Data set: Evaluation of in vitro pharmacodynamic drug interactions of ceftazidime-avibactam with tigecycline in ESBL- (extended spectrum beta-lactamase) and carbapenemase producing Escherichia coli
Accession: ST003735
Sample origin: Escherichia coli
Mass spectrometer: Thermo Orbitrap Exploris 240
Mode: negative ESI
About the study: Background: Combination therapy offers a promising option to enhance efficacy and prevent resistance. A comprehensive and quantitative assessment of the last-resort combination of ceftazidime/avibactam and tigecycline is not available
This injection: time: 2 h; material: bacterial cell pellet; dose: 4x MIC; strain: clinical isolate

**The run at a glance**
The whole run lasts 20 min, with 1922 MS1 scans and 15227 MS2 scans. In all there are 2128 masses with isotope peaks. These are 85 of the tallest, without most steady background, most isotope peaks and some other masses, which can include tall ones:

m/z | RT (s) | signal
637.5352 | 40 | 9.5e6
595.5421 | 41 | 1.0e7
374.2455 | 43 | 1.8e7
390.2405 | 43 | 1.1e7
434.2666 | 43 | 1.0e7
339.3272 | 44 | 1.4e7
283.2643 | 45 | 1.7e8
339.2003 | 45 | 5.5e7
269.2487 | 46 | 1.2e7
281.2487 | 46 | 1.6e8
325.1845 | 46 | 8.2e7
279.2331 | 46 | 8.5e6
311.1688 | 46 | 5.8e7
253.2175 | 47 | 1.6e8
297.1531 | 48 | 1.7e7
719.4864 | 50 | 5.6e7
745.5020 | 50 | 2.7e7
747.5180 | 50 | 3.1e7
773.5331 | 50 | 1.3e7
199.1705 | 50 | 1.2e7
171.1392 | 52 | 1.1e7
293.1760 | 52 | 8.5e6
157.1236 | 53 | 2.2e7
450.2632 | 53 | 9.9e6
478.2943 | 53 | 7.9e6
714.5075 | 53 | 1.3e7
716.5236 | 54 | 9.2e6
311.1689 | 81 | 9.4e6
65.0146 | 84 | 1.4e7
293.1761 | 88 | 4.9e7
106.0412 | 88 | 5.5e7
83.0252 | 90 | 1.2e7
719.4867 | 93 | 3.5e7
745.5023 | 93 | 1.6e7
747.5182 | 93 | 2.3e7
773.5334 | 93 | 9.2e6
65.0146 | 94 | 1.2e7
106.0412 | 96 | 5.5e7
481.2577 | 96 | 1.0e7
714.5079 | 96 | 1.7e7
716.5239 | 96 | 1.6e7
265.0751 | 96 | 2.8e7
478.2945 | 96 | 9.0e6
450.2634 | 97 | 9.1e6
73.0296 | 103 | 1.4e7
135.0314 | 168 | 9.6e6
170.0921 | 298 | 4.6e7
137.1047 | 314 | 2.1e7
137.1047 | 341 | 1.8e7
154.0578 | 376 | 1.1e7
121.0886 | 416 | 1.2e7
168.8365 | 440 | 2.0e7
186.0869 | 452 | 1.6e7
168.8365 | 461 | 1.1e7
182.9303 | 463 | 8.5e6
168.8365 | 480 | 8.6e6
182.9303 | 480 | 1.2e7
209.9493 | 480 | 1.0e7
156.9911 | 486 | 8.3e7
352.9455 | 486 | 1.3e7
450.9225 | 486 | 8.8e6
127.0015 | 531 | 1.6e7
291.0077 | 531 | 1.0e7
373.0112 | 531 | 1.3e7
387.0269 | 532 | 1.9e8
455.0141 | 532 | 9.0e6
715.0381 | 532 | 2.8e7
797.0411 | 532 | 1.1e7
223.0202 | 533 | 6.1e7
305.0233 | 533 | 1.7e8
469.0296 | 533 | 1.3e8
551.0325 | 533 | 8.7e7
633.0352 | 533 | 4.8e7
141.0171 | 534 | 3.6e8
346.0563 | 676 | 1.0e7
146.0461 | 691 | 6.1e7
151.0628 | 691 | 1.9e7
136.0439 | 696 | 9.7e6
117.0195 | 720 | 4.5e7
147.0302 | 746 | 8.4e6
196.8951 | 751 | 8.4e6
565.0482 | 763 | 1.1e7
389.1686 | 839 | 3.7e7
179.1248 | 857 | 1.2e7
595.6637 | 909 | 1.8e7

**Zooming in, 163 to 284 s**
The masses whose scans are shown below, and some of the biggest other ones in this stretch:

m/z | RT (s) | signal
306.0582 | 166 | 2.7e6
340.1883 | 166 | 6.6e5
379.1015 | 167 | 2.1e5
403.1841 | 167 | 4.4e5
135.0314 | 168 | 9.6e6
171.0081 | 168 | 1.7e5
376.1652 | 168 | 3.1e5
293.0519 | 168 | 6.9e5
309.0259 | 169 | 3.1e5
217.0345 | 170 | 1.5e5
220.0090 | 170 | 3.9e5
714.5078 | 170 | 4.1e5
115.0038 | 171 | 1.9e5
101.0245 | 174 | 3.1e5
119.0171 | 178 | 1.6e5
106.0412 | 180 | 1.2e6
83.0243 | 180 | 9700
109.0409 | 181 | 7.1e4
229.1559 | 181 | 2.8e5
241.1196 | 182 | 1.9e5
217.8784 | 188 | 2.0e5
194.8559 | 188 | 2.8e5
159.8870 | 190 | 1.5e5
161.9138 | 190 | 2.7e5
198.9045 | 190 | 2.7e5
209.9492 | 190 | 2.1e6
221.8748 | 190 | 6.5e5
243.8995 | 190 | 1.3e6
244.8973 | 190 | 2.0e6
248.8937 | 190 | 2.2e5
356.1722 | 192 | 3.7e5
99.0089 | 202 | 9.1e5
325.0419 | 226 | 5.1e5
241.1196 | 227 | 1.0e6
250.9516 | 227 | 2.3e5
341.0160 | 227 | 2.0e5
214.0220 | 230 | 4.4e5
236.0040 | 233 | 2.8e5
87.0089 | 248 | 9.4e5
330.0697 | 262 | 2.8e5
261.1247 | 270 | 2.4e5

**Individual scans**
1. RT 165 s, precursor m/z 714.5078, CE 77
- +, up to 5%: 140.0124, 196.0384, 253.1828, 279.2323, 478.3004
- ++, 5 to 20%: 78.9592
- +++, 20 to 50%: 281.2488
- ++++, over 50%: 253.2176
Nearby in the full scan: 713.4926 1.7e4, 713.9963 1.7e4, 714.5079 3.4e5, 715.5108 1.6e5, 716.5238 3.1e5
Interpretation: Fragments are those of a phosphatidylethanolamine. Mass fits PE 16:1_18:1, C39H74NO8P, as [M-H]-.
Peak assignments:
78.9592 = O3P-
140.0124 = C2H7NO4P-
253.2176 = C16H29O2-
281.2488 = C18H33O2-

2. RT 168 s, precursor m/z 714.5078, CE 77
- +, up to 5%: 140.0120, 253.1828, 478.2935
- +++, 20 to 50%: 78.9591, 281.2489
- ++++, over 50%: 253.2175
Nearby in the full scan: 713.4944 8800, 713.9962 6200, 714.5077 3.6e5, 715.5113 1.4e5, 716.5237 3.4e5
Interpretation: PE 16:1_18:1, C39H74NO8P, [M-H]-; phosphatidylethanolamine by its class-specific fragments. Chain lengths come from the fragments; sn-positions and double-bond positions are open.
Peak assignments:
78.9591 = O3P-
140.0120 = C2H7NO4P-
253.2175 = C16H29O2-
281.2489 = C18H33O2-

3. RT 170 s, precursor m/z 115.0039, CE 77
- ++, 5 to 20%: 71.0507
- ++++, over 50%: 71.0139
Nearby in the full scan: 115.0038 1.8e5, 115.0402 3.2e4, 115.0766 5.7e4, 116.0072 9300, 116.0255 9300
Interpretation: C4H3O4-; most likely C4H4O4 as [M-H]-. No structure assigned.
Chance of each structure for C4H4O4 [M-H]-:
41% Fumaric acid, O=C(O)C=CC(=O)O
59% other
Peak assignments:
71.0139 = C3H3O2- (loss of CO2)

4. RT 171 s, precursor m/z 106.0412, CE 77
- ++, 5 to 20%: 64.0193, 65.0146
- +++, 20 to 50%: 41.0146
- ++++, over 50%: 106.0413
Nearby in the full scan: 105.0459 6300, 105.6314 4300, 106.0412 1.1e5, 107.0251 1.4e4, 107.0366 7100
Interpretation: C5H4N3-; most likely C5H5N3 as [M-H]-. No structure assigned.
Chance of each structure for C5H5N3 [M-H]-:
11% 5-ethynyl-1H-imidazol-2-amine, C#Cc1cnc(N)[nH]1
4% CC(CC#N)=NC#N (in silico)
85% other
Peak assignments:
64.0193 = C4H2N- (loss of CH2N2)
65.0146 = C3HN2- (loss of C2H3N)
106.0413 = precursor

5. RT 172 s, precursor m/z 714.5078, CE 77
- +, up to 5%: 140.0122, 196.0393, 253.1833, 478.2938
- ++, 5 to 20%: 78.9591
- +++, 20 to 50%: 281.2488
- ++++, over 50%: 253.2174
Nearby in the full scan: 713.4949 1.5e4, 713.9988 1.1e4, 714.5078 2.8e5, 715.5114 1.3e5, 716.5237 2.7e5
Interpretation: Fragments are those of a phosphatidylethanolamine. Mass fits PE 16:1_18:1, C39H74NO8P, as [M-H]-.
Peak assignments:
78.9591 = O3P-
140.0122 = C2H7NO4P-
253.2174 = C16H29O2-
281.2488 = C18H33O2-

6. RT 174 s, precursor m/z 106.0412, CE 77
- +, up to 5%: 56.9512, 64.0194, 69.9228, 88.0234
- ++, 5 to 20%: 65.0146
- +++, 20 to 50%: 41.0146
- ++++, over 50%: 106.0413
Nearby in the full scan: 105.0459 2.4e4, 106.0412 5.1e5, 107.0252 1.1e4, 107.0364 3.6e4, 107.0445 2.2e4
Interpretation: C5H4N3-; most likely C5H5N3 as [M-H]-. No structure assigned.
Chance of each structure for C5H5N3 [M-H]-:
11% 5-ethynyl-1H-imidazol-2-amine, C#Cc1cnc(N)[nH]1
4% CC(CC#N)=NC#N (in silico)
85% other
Peak assignments:
64.0194 = C4H2N- (loss of CH2N2)
65.0146 = C3HN2- (loss of C2H3N)
106.0413 = precursor

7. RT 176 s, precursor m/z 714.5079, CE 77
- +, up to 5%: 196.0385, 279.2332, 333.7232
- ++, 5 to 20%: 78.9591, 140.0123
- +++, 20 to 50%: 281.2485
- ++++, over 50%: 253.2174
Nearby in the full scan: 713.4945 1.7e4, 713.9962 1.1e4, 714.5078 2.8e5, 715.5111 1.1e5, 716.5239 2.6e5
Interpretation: PE 16:1_18:1, C39H74NO8P, [M-H]-; phosphatidylethanolamine by its class-specific fragments.
Peak assignments:
78.9591 = O3P-
140.0123 = C2H7NO4P-
253.2174 = C16H29O2-
281.2485 = C18H33O2-

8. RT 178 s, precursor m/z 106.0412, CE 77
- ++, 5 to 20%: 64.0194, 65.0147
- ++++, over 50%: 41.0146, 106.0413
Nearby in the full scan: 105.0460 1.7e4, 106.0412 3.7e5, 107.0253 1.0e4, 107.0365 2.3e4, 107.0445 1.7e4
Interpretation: C5H4N3-; most likely C5H5N3 as [M-H]-. No structure assigned.
Chance of each structure for C5H5N3 [M-H]-:
11% 5-ethynyl-1H-imidazol-2-amine, C#Cc1cnc(N)[nH]1
4% CC(CC#N)=NC#N (in silico)
85% other
Peak assignments:
64.0194 = C4H2N- (loss of CH2N2)
65.0147 = C3HN2- (loss of C2H3N)
106.0413 = precursor

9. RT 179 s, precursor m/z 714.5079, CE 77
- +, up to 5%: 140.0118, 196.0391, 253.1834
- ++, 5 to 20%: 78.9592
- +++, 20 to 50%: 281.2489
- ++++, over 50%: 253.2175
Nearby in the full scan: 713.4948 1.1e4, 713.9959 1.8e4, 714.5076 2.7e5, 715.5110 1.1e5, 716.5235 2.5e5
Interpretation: PE 16:1_18:1, C39H74NO8P, [M-H]-; phosphatidylethanolamine by its class-specific fragments.
Peak assignments:
78.9592 = O3P-
140.0118 = C2H7NO4P-
196.0391 = C5H11NO5P-
253.2175 = C16H29O2-
281.2489 = C18H33O2-

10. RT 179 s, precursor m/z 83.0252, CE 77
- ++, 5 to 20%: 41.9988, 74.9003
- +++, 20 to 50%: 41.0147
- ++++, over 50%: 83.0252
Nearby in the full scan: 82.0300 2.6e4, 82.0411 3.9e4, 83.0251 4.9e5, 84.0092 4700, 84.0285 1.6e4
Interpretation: Ion formula C3H3N2O-; adduct and structure open.
Chance of each structure for C3H4N2O [M-H]-:
28% 1,3-Dihydroimidazol-2-one, O=c1[nH]cc[nH]1
5% 4H-1,3-oxazol-5-imine, N=C1CN=CO1
5% Cyanoacetamide, N#CCC(N)=O
62% other
Peak assignments:
41.9988 = CNO- (loss of C2H3N)
83.0252 = precursor

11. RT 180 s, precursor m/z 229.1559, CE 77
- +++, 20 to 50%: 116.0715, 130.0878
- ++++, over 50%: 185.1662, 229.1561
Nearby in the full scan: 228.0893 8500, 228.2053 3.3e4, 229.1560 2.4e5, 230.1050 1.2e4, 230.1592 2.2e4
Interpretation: C11H21N2O3-; most likely C11H22N2O3 as [M-H]-. No structure assigned. Likely class: Carboxylic acids and derivatives.
Chance of each structure for C11H22N2O3 [M-H]-:
24% Valylleucine, CC(C)CC(NC(=O)C(N)C(C)C)C(=O)O
15% ValylIsoleucine, CCC(C)C(NC(=O)C(N)C(C)C)C(=O)O
3% Leucylvaline, CC(C)CC(N)C(=O)NC(C(=O)O)C(C)C
58% other
Peak assignments:
116.0715 = C5H10NO2-
130.0878 = C6H12NO2- (loss of C5H9NO)
185.1662 = C10H21N2O- (loss of CO2)
229.1561 = precursor

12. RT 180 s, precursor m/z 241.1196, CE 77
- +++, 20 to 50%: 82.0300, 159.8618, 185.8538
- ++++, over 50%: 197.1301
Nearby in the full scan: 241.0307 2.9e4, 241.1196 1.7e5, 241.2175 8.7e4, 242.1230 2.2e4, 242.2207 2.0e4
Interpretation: C11H17N2O4-; most likely C11H18N2O4 as [M-H]-. No structure assigned.
Chance of each structure for C11H18N2O4 [M-H]-:
37% Pyroglutamylleucine, CC(C)CC(NC(=O)C1CCC(=O)N1)C(=O)O
5% PyroglutamylIsoleucine, CCC(C)C(NC(=O)C1CCC(=O)N1)C(=O)O
4% CC(C)CC1NC(=O)C(CCC(=O)O)NC1=O
54% other
Peak assignments:
82.0300 = C4H4NO-
197.1301 = C10H17N2O2- (loss of CO2)

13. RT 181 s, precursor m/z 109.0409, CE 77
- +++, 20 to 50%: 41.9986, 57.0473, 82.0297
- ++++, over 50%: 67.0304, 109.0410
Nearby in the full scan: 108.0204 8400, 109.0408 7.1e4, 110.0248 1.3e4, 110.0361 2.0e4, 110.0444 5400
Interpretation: C5H5N2O-; most likely C5H6N2O as [M-H]-. No structure assigned.
Chance of each structure for C5H6N2O [M-H]-:
9% N-(1-cyanoethenyl)acetamide, C=C(C#N)NC(C)=O
9% 1-(1H-pyrazol-4-yl)ethanone, CC(=O)c1cn[nH]c1
82% other
Peak assignments:
41.9986 = CNO- (loss of C4H5N)
67.0304 = C3H3N2- (loss of C2H2O)
82.0297 = C4H4NO- (loss of HCN)
109.0410 = precursor

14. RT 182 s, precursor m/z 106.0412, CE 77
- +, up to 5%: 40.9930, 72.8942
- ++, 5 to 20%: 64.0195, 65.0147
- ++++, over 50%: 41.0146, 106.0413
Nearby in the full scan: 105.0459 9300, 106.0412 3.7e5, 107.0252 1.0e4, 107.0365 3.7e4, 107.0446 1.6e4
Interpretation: Ion formula C5H4N3-; adduct and structure open.
Peak assignments:
64.0195 = C4H2N- (loss of CH2N2)
65.0147 = C3HN2- (loss of C2H3N)
106.0413 = precursor

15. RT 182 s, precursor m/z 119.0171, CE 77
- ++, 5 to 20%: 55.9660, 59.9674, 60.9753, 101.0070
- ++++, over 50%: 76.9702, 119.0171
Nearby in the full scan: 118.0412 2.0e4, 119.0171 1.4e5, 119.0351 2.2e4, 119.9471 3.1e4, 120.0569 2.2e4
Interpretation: Ion formula probably C4H7O2S-. Likely class: Sulfonyls.
Peak assignments:
60.9753 = CHOS- (loss of C3H6O)
76.9702 = CHO2S- (loss of C3H6)
101.0070 = C4H5OS- (loss of H2O)
119.0171 = precursor

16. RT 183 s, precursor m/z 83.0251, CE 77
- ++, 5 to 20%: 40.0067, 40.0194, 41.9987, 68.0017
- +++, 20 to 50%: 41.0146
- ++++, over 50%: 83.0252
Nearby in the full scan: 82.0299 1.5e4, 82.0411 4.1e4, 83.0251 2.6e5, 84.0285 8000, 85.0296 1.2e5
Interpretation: Ion formula C3H3N2O-; adduct and structure open.
Peak assignments:
40.0194 = C2H2N- (loss of HNCO)
41.9987 = CNO- (loss of C2H3N)
68.0017 = C2N2O-•
83.0252 = precursor

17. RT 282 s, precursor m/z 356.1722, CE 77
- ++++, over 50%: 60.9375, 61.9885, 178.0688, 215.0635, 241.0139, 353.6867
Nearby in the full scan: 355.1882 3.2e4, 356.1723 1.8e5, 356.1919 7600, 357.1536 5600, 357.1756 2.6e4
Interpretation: Ion formula probably C17H26NO7-. This scan alone may not settle the call. Some main peaks are unassigned, so the spectrum may be mixed.

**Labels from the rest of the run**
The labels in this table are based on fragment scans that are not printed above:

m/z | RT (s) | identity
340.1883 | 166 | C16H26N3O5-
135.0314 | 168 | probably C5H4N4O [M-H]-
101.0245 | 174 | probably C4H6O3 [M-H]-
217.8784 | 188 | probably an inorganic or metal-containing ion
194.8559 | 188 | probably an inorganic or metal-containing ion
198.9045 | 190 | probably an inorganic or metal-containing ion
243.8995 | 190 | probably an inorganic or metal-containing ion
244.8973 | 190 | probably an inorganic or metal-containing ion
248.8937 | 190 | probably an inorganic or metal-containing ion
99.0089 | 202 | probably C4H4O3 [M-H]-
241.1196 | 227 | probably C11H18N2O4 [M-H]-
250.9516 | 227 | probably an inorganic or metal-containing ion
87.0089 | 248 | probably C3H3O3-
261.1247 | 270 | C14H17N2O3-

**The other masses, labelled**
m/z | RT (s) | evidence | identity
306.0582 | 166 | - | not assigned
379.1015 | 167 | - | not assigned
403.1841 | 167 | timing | probably [M+NO3]- of the molecule that gives 340.1883 (C16H27N3O5)
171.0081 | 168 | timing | probably [M+Cl]- of the molecule that gives 135.0314 (C5H4N4O)
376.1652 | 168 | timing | probably [M+Cl]- of the molecule that gives 340.1883 (C16H27N3O5)
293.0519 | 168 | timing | probably [2M+Na-2H]- of the molecule that gives 135.0314 (C5H4N4O)
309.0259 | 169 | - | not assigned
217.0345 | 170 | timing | probably [M-H+CH3COONa]- of the molecule that gives 135.0314 (C5H4N4O)
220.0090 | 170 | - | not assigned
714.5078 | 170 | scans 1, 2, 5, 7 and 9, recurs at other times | PE 16:1_18:1, C39H74NO8P [M-H]- (perhaps background, or a peak's tail)
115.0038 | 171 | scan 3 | probably C4H4O4 [M-H]-
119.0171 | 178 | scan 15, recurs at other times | tentatively C4H7O2S- (perhaps background, or a peak's tail)
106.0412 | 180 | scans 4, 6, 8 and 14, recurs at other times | probably C5H5N3 [M-H]- (perhaps background, or a peak's tail)
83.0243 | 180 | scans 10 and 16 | C3H3N2O-
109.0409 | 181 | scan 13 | probably C5H6N2O [M-H]-
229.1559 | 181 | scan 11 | probably C11H22N2O3 [M-H]-
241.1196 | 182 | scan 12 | probably C11H18N2O4 [M-H]-
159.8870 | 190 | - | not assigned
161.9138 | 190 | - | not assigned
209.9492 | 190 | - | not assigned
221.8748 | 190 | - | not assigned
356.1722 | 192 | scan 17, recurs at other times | tentatively C17H26NO7- (the spectrum may be mixed) (perhaps background, or a peak's tail)
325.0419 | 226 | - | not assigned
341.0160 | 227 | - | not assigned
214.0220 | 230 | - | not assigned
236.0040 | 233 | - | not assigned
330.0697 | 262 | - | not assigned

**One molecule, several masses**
- At 166 s, 3 masses probably come from one molecule, C16H27N3O5: 340.1883 [M-H]-, 376.1652 [M+Cl]- and 403.1841 [M+NO3]-.
- At 168 s, 4 masses probably come from one molecule, C5H4N4O: 135.0314 [M-H]-, 171.0081 [M+Cl]-, 217.0345 [M-H+CH3COONa]- and 293.0519 [2M+Na-2H]-.